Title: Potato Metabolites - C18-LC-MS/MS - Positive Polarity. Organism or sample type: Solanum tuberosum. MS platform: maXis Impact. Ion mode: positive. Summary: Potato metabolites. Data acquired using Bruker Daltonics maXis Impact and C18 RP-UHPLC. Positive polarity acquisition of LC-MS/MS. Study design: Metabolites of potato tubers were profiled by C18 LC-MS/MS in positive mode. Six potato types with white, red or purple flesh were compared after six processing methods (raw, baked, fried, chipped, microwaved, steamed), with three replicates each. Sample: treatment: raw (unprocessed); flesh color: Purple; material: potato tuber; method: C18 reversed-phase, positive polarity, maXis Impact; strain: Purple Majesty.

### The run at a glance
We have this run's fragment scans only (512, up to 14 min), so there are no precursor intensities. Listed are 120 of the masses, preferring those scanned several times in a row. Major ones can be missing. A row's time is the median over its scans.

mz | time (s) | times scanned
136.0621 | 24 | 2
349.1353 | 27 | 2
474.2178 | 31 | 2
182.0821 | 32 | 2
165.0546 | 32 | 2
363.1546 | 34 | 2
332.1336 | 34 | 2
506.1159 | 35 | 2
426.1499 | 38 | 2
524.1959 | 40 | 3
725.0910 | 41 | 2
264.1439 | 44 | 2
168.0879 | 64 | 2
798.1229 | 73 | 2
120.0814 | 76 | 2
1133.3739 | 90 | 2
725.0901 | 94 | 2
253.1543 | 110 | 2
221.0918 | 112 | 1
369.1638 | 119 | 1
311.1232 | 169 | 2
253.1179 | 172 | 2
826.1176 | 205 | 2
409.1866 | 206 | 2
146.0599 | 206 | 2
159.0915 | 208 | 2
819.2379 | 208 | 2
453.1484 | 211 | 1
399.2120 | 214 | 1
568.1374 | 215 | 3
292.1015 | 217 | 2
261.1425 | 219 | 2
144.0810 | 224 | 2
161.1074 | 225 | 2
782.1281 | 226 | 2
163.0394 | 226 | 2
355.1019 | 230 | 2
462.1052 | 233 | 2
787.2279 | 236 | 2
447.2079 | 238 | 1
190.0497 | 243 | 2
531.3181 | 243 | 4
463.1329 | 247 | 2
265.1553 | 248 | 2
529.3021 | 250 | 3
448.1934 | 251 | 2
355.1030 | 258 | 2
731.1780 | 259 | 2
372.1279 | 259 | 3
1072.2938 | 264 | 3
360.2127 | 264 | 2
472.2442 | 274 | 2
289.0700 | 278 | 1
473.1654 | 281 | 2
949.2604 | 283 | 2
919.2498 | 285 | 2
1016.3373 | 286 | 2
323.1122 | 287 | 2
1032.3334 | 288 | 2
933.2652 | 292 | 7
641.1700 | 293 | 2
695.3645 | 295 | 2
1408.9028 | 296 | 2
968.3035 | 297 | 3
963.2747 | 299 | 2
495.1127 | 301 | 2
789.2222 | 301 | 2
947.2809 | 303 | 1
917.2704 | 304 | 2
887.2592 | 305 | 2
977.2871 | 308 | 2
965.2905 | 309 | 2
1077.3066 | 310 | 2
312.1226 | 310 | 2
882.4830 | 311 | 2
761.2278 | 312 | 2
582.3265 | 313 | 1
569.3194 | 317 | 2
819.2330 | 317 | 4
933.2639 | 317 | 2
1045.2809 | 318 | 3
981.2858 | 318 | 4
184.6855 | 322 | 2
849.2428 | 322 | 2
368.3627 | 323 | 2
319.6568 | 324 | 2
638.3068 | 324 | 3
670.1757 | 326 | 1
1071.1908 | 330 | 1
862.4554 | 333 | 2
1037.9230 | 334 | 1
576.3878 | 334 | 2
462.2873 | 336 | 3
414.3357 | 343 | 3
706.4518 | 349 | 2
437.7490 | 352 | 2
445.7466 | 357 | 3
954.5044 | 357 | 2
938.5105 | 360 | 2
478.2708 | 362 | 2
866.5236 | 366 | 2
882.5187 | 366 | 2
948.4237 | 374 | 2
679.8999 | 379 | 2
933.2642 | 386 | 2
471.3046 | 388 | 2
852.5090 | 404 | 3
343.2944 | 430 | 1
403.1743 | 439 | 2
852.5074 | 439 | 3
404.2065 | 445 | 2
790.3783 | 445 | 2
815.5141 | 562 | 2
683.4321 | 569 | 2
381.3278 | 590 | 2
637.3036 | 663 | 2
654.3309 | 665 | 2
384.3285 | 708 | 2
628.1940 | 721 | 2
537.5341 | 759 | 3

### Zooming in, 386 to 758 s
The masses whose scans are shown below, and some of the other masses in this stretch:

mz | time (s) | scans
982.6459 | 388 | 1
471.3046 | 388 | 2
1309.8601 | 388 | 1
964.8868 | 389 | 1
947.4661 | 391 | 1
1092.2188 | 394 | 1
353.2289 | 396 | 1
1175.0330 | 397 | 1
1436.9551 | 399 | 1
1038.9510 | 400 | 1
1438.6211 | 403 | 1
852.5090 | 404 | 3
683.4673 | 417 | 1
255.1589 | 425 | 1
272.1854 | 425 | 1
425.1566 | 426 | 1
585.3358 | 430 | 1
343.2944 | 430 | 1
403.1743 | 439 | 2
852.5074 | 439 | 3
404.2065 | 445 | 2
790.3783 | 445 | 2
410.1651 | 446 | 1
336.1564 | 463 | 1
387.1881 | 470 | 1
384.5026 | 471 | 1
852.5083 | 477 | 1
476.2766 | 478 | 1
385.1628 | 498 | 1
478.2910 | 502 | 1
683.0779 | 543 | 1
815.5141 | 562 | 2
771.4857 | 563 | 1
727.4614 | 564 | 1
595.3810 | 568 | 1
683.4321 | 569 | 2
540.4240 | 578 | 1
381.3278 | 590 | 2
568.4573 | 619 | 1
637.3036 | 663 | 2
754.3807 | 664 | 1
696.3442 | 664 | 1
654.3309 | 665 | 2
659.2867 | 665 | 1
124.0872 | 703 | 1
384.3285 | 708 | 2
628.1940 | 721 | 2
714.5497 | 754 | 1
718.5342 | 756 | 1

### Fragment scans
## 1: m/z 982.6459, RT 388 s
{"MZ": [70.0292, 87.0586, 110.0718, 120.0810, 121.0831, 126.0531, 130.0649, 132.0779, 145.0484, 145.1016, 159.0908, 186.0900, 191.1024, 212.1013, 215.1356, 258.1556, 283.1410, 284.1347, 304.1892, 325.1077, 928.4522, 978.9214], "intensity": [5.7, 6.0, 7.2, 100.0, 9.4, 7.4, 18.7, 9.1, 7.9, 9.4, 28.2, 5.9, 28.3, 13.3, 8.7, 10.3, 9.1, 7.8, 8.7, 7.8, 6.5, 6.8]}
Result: Low-mass fragments fit 145.1016 C11H13+, 130.0649 C9H8N+, 120.0810 C8H10N+, 70.0292 C3H4NO+.

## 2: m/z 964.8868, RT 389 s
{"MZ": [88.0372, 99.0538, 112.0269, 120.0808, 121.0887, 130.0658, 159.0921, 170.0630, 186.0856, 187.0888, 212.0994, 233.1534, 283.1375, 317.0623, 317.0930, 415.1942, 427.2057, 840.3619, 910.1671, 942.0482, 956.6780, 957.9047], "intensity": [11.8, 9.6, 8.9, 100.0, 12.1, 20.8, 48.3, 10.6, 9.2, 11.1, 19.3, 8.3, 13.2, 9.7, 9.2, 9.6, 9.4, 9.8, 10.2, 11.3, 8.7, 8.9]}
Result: Low-mass fragments fit 130.0658 C9H8N+, 120.0808 C8H10N+.

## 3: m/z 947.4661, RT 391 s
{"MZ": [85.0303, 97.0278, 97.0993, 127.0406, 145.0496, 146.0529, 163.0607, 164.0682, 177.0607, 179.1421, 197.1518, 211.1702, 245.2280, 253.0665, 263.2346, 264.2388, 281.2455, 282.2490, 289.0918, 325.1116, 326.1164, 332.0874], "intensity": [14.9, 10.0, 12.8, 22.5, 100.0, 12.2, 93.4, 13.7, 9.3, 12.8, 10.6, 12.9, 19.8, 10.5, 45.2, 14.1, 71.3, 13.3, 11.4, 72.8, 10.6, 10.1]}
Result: Ion C42H75O23+, likely [M+H]+ of C42H74O23; structure open.
Fragment ions: 97.0278: C5H5O2+ | 145.0496: C6H9O4+ | 163.0607: C6H11O5+ | 179.1421: C12H19O+ | 211.1702: C13H23O2+ | 281.2455: C18H33O2+ | 289.0918: C12H17O8+ | 325.1116: C12H21O10+ | 332.0874: C17H16O7+•
Chance of each structure for C42H74O23 [M+H]+: CC(CCCCCCC=CCCCCCCCC(=O)OC1OC(CO)C(O)C(O)C1OC1OC(CO)C(O)C(O)C1O)OC1OC(CO)C(O)C(O)C1OC1OC(CO)C(O)C(O)C1O: 0.19 | not listed: 0.81

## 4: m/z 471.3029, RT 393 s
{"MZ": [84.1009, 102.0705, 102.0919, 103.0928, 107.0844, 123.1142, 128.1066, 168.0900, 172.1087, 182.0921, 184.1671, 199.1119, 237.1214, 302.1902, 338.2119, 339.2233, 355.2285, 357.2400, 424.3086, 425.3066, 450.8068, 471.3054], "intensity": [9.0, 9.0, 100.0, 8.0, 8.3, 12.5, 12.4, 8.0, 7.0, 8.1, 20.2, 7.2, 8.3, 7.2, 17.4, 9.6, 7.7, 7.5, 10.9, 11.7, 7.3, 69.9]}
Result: Low-mass fragments fit 102.0919 C5H12NO+.

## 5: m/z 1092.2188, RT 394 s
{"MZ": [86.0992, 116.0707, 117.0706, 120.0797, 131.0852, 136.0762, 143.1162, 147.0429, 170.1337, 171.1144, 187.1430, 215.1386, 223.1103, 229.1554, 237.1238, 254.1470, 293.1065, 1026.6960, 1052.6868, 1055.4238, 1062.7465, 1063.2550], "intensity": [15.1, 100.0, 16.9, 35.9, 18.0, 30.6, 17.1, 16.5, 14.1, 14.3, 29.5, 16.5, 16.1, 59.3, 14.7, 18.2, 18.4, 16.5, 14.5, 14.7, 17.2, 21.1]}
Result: Low-mass fragments fit 136.0762 C8H10NO+, 131.0852 C10H11+, 117.0706 C9H9+, 116.0707 C5H10NO2+.

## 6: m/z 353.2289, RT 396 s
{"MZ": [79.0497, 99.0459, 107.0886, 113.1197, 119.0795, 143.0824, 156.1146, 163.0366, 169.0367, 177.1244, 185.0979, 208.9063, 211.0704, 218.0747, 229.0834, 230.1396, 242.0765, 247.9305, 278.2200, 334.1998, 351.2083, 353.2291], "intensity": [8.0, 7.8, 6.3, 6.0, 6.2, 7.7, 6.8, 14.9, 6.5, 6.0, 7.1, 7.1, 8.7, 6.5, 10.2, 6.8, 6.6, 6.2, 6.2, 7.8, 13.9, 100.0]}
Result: Ion formula probably C18H34NaO5+. Another ion of the same compound would help confirm this.

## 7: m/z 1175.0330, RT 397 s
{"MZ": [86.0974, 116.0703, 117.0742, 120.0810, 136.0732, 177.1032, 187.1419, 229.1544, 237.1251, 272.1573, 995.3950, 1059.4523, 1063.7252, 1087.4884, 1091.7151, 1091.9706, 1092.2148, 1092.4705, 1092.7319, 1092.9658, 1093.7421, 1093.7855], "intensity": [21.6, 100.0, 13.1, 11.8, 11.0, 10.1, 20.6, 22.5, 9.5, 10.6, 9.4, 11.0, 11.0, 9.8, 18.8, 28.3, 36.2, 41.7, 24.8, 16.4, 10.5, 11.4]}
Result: Low-mass fragments fit 120.0810 C8H10N+, 116.0703 C5H10NO2+, 86.0974 C5H12N+.

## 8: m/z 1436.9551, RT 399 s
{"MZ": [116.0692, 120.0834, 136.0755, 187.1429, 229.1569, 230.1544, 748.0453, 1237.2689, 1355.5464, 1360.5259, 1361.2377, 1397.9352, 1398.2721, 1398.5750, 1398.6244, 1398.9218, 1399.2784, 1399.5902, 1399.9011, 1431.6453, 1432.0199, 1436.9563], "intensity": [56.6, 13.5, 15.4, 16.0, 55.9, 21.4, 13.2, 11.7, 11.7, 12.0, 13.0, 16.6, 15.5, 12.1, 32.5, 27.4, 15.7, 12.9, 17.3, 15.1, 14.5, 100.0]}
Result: Ion formula probably C79H140NO17P2+.

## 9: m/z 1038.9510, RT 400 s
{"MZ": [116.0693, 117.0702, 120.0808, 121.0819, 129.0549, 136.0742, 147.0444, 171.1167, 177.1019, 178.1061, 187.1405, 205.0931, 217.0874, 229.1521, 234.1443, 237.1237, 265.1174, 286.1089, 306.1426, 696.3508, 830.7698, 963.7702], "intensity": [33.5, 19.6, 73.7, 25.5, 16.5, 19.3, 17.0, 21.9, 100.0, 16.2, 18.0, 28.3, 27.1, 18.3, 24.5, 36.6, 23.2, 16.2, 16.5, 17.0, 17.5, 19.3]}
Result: Low-mass fragments fit 171.1167 C13H15+, 129.0549 C6H9O3+, 120.0808 C8H10N+, 117.0702 C9H9+.

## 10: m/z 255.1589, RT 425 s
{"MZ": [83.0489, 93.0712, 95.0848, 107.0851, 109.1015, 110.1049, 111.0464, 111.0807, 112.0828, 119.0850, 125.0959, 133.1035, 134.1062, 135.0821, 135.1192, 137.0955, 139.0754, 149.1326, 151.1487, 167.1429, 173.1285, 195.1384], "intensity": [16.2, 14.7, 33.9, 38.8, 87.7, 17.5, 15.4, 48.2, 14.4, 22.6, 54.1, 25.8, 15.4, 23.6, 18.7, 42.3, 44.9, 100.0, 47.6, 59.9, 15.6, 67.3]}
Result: Ion C14H23O4+, likely [M+H]+ of C14H22O4; structure open.
Fragment ions: 83.0489: C5H7O+ | 95.0848: C7H11+ | 107.0851: C8H11+ | 109.1015: C8H13+ | 111.0807: C7H11O+ | 119.0850: C9H11+ | 125.0959: C8H13O+ | 137.0955: C9H13O+ | 139.0754: C8H11O2+ | 149.1326: C11H17+ | 151.1487: C11H19+ | 167.1429: C11H19O+ (C3H4O3 lost) | 195.1384: C12H19O2+ (C2H4O2 lost)

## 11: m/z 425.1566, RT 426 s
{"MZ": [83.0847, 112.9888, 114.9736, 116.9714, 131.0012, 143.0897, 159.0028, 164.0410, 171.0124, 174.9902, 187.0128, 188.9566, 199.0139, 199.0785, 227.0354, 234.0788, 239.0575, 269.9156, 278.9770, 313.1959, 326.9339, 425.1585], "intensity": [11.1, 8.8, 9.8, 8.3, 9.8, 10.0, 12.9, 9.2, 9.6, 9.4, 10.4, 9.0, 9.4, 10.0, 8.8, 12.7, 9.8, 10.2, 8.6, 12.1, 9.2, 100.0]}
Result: Ion formula probably C22H26NaO7+. Another ion of the same compound would help confirm this.

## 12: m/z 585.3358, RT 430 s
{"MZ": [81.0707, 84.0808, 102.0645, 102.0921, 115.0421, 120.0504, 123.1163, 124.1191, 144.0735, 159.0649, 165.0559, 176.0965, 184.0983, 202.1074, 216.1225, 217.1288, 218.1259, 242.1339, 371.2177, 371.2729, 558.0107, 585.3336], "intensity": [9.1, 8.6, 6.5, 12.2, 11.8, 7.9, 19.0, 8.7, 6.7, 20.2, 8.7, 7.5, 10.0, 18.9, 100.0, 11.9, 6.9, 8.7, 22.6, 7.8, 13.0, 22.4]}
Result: Ion formula probably C29H49N2O10+.
Fragment ions: 81.0707: C6H9+ | 84.0808: C5H10N+ | 102.0921: C5H12NO+ | 115.0421: C8H5N+• | 123.1163: C9H15+ | 159.0649: C7H11O4+ | 202.1074: C9H16NO4+ | 216.1225: C10H18NO4+ | 371.2177: C18H31N2O6+ | 371.2729: C28H35+ | 585.3336: C29H49N2O10+ precursor

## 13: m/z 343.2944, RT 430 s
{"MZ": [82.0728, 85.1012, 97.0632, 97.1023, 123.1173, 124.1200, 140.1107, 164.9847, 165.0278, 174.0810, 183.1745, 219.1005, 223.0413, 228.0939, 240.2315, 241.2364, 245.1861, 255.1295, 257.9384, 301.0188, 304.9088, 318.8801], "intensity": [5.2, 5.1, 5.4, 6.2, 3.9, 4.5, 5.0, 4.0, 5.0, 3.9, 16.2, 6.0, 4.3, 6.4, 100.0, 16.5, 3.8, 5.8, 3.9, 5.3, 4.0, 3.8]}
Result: Ion formula C19H39N2O3+; adduct and structure open. Class: Carboxylic acids and derivatives.
Fragment ions: 85.1012: C6H13+ | 183.1745: C12H23O+ | 240.2315: C15H30NO+

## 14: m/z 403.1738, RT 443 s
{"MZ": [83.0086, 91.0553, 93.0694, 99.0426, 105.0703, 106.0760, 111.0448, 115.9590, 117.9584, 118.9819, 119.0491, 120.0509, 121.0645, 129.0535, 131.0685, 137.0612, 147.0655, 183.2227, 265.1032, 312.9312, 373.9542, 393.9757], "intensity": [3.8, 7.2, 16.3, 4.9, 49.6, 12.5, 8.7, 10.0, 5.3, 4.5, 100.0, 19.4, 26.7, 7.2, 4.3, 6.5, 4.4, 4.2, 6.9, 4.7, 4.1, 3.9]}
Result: Ion C22H27O7+, likely [M+H]+ of C22H26O7; structure open.
Fragment ions: 93.0694: C7H9+ | 105.0703: C8H9+ | 111.0448: C6H7O2+ | 119.0491: C8H7O+ | 121.0645: C8H9O+ | 129.0535: C6H9O3+ | 147.0655: C6H11O4+
Chance of each structure for C22H26O7 [M+H]+: Cc1ccc(C2OC3COC(c4ccc(CO)cc4)OC3C(C(O)CO)O2)cc1 (in silico): 0.06 | Cc1ccc(C2OCC3OC(c4ccc(CO)cc4)OC(C(O)CO)C3O2)cc1 (in silico): 0.04 | Cc1ccc(C(=O)OCC(O)C(O)C(O)C2COC(c3ccc(C)cc3)O2)cc1 (in silico): 0.04 | not listed: 0.86

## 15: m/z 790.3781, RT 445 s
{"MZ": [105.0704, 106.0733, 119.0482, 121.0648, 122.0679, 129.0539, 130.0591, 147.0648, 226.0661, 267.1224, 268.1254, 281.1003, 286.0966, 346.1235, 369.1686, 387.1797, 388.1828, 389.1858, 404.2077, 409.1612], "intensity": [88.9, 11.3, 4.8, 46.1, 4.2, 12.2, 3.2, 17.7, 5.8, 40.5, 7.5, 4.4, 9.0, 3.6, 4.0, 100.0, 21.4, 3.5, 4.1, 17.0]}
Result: Ion formula probably C44H56NO12+. Another ion of the same compound would help confirm this.
Fragment ions: 105.0704: C8H9+ | 119.0482: C8H7O+ | 121.0648: C8H9O+ | 129.0539: C6H9O3+ | 147.0648: C6H11O4+ | 267.1224: C14H19O5+ | 281.1003: C14H17O6+ | 369.1686: C22H25O5+ | 387.1797: C22H27O6+ | 404.2077: C22H30NO6+

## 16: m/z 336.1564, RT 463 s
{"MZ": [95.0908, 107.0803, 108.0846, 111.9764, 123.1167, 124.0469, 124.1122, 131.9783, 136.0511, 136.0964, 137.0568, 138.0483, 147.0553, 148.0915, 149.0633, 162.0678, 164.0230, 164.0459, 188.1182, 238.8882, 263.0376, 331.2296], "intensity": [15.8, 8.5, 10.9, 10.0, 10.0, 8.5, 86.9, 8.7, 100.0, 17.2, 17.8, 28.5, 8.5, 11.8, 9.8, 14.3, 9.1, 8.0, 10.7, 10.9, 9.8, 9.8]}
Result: Low-mass fragments fit 136.0964 C5H14NO3+, 124.1122 C8H14N+, 123.1167 C9H15+.

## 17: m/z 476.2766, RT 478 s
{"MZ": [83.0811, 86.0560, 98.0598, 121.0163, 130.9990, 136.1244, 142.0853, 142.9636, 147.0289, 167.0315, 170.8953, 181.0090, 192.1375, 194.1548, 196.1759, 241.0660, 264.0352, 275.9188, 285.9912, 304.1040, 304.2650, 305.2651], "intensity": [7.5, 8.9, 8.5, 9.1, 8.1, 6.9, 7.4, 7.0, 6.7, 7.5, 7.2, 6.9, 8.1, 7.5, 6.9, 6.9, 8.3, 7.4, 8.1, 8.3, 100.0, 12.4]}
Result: Ion formula probably C23H43NO7P+.
Fragment ions: 98.0598: C5H8NO+ | 142.0853: C7H12NO2+ | 192.1375: C12H18NO+ | 194.1548: C12H20NO+ | 304.2650: C20H34NO+
Chance of each structure for C23H42NO7P [M+H]+: GP-NAE 18:3, CCC=CCC=CCC=CCCCCCCCC(=O)NCCOP(=O)(O)OCC(O)CO: 0.37 | not listed: 0.63

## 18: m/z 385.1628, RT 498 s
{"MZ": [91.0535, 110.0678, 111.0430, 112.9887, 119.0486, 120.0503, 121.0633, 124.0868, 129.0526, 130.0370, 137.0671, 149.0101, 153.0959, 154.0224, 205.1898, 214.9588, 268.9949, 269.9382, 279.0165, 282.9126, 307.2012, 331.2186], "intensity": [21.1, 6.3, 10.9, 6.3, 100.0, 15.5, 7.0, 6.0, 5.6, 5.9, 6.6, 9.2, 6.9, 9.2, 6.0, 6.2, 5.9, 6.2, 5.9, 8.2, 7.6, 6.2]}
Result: Ion formula probably C22H25O6+. This scan alone may not settle the call.
Fragment ions: 91.0535: C7H7+ | 111.0430: C6H7O2+ | 119.0486: C8H7O+
Chance of each structure for C22H24O6 [M+H]+: Cc1ccc(OCOC2COC3C(OC(=O)c4ccc(C)cc4)COC23)cc1: 0.10 | C=C(C)C=CC(=C)C(=O)OC1COC2C(OC(=O)c3ccc(C)cc3)COC12: 0.03 | not listed: 0.87

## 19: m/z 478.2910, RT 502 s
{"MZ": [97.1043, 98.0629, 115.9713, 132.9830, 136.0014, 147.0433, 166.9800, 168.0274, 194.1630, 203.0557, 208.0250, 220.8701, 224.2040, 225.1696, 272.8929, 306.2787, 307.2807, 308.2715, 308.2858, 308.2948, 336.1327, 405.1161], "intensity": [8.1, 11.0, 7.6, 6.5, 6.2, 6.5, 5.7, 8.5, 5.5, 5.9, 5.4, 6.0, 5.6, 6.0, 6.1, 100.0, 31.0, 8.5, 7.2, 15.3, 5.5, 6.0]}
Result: Tentatively GP-NAE 18:2, CCCCCC=CCC=CCCCCCCCC(=O)NCCOP(=O)(O)OCC(O)CO or a related isomer (C23H44NO7P, [M+H]+). Class: Glycerophospholipids.
Fragment ions: 147.0433: C9H7O2+ | 306.2787: C20H36NO+ | 308.2948: C20H38NO+
Chance of each structure for C23H44NO7P [M+H]+: GP-NAE 18:2, CCCCCC=CCC=CCCCCCCCC(=O)NCCOP(=O)(O)OCC(O)CO: 0.40 | CCCCCC=CCC=CCCCCCCCC(=O)C(CN)OP(=O)(O)OCC(O)CO: 0.09 | not listed: 0.51

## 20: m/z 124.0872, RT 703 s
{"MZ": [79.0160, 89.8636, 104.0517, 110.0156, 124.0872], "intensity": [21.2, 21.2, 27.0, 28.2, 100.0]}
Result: Ion formula probably C6H10N3+. May be an in-source fragment.

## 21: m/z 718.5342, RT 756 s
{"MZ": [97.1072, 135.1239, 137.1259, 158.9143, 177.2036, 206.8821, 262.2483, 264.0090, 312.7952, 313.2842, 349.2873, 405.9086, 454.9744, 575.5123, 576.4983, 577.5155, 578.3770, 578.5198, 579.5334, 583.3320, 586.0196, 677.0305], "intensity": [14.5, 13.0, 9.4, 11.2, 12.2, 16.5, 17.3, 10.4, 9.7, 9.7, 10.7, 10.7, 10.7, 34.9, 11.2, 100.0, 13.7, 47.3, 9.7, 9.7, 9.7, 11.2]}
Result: Fragments are those of a phosphatidylethanolamine. Mass fits PE 34:1, C39H76NO8P, as [M+H]+.
Fragment ions: 576.4983: C36H66NO4+ | 577.5155: C37H69O4+ | 579.5334: C37H71O4+

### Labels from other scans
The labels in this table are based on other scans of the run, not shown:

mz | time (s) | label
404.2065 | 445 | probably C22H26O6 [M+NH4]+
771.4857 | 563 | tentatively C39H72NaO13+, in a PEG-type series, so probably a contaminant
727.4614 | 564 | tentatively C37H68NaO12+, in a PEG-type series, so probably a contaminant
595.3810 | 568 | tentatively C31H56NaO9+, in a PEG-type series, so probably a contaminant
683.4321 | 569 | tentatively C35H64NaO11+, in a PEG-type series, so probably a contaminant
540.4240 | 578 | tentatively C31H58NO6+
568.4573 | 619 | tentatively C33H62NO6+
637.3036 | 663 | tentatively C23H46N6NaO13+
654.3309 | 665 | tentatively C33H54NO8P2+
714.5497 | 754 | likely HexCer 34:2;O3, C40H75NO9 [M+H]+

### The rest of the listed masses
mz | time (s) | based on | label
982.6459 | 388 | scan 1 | unassigned
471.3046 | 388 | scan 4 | unassigned
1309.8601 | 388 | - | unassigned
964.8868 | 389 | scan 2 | unassigned
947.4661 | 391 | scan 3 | probably C42H74O23 [M+H]+
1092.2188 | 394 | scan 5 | unassigned
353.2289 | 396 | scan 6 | tentatively C18H34NaO5+
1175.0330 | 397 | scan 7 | unassigned
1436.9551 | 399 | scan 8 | tentatively C79H140NO17P2+
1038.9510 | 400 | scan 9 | unassigned
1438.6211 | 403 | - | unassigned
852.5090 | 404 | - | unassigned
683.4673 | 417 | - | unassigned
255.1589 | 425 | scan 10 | probably C14H22O4 [M+H]+
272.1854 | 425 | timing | probably [M+NH4]+ of the molecule that gives 255.1589 (C14H22O4)
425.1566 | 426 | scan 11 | tentatively C22H26NaO7+
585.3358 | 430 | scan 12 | tentatively C29H49N2O10+
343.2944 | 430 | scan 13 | C19H39N2O3+
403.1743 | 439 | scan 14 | probably C22H26O7 [M+H]+
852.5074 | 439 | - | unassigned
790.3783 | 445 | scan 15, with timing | probably [2M+NH4]+ of the molecule that gives 404.2065 (C22H26O6)
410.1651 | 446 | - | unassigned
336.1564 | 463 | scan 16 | unassigned
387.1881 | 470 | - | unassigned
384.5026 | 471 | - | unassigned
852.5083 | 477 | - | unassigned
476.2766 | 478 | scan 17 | tentatively C23H43NO7P+
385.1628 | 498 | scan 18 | tentatively C22H25O6+
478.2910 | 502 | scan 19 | tentatively GP-NAE 18:2 or an isomer, C23H44NO7P [M+H]+
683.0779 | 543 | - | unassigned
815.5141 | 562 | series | likely a PEG-type polymer or detergent, one of a series 44.026 Da apart in neutral mass
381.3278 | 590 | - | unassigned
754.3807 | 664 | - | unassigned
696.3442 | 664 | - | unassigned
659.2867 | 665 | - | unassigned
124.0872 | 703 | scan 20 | tentatively C6H10N3+
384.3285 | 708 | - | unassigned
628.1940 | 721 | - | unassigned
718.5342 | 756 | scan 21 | PE 34:1, C39H76NO8P [M+H]+

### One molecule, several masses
- At 425 s, 2 masses probably come from one molecule, C14H22O4: 255.1589 [M+H]+ and 272.1854 [M+NH4]+.
- At 445 s, 2 masses probably come from one molecule, C22H26O6: 404.2065 [M+NH4]+ and 790.3783 [2M+NH4]+.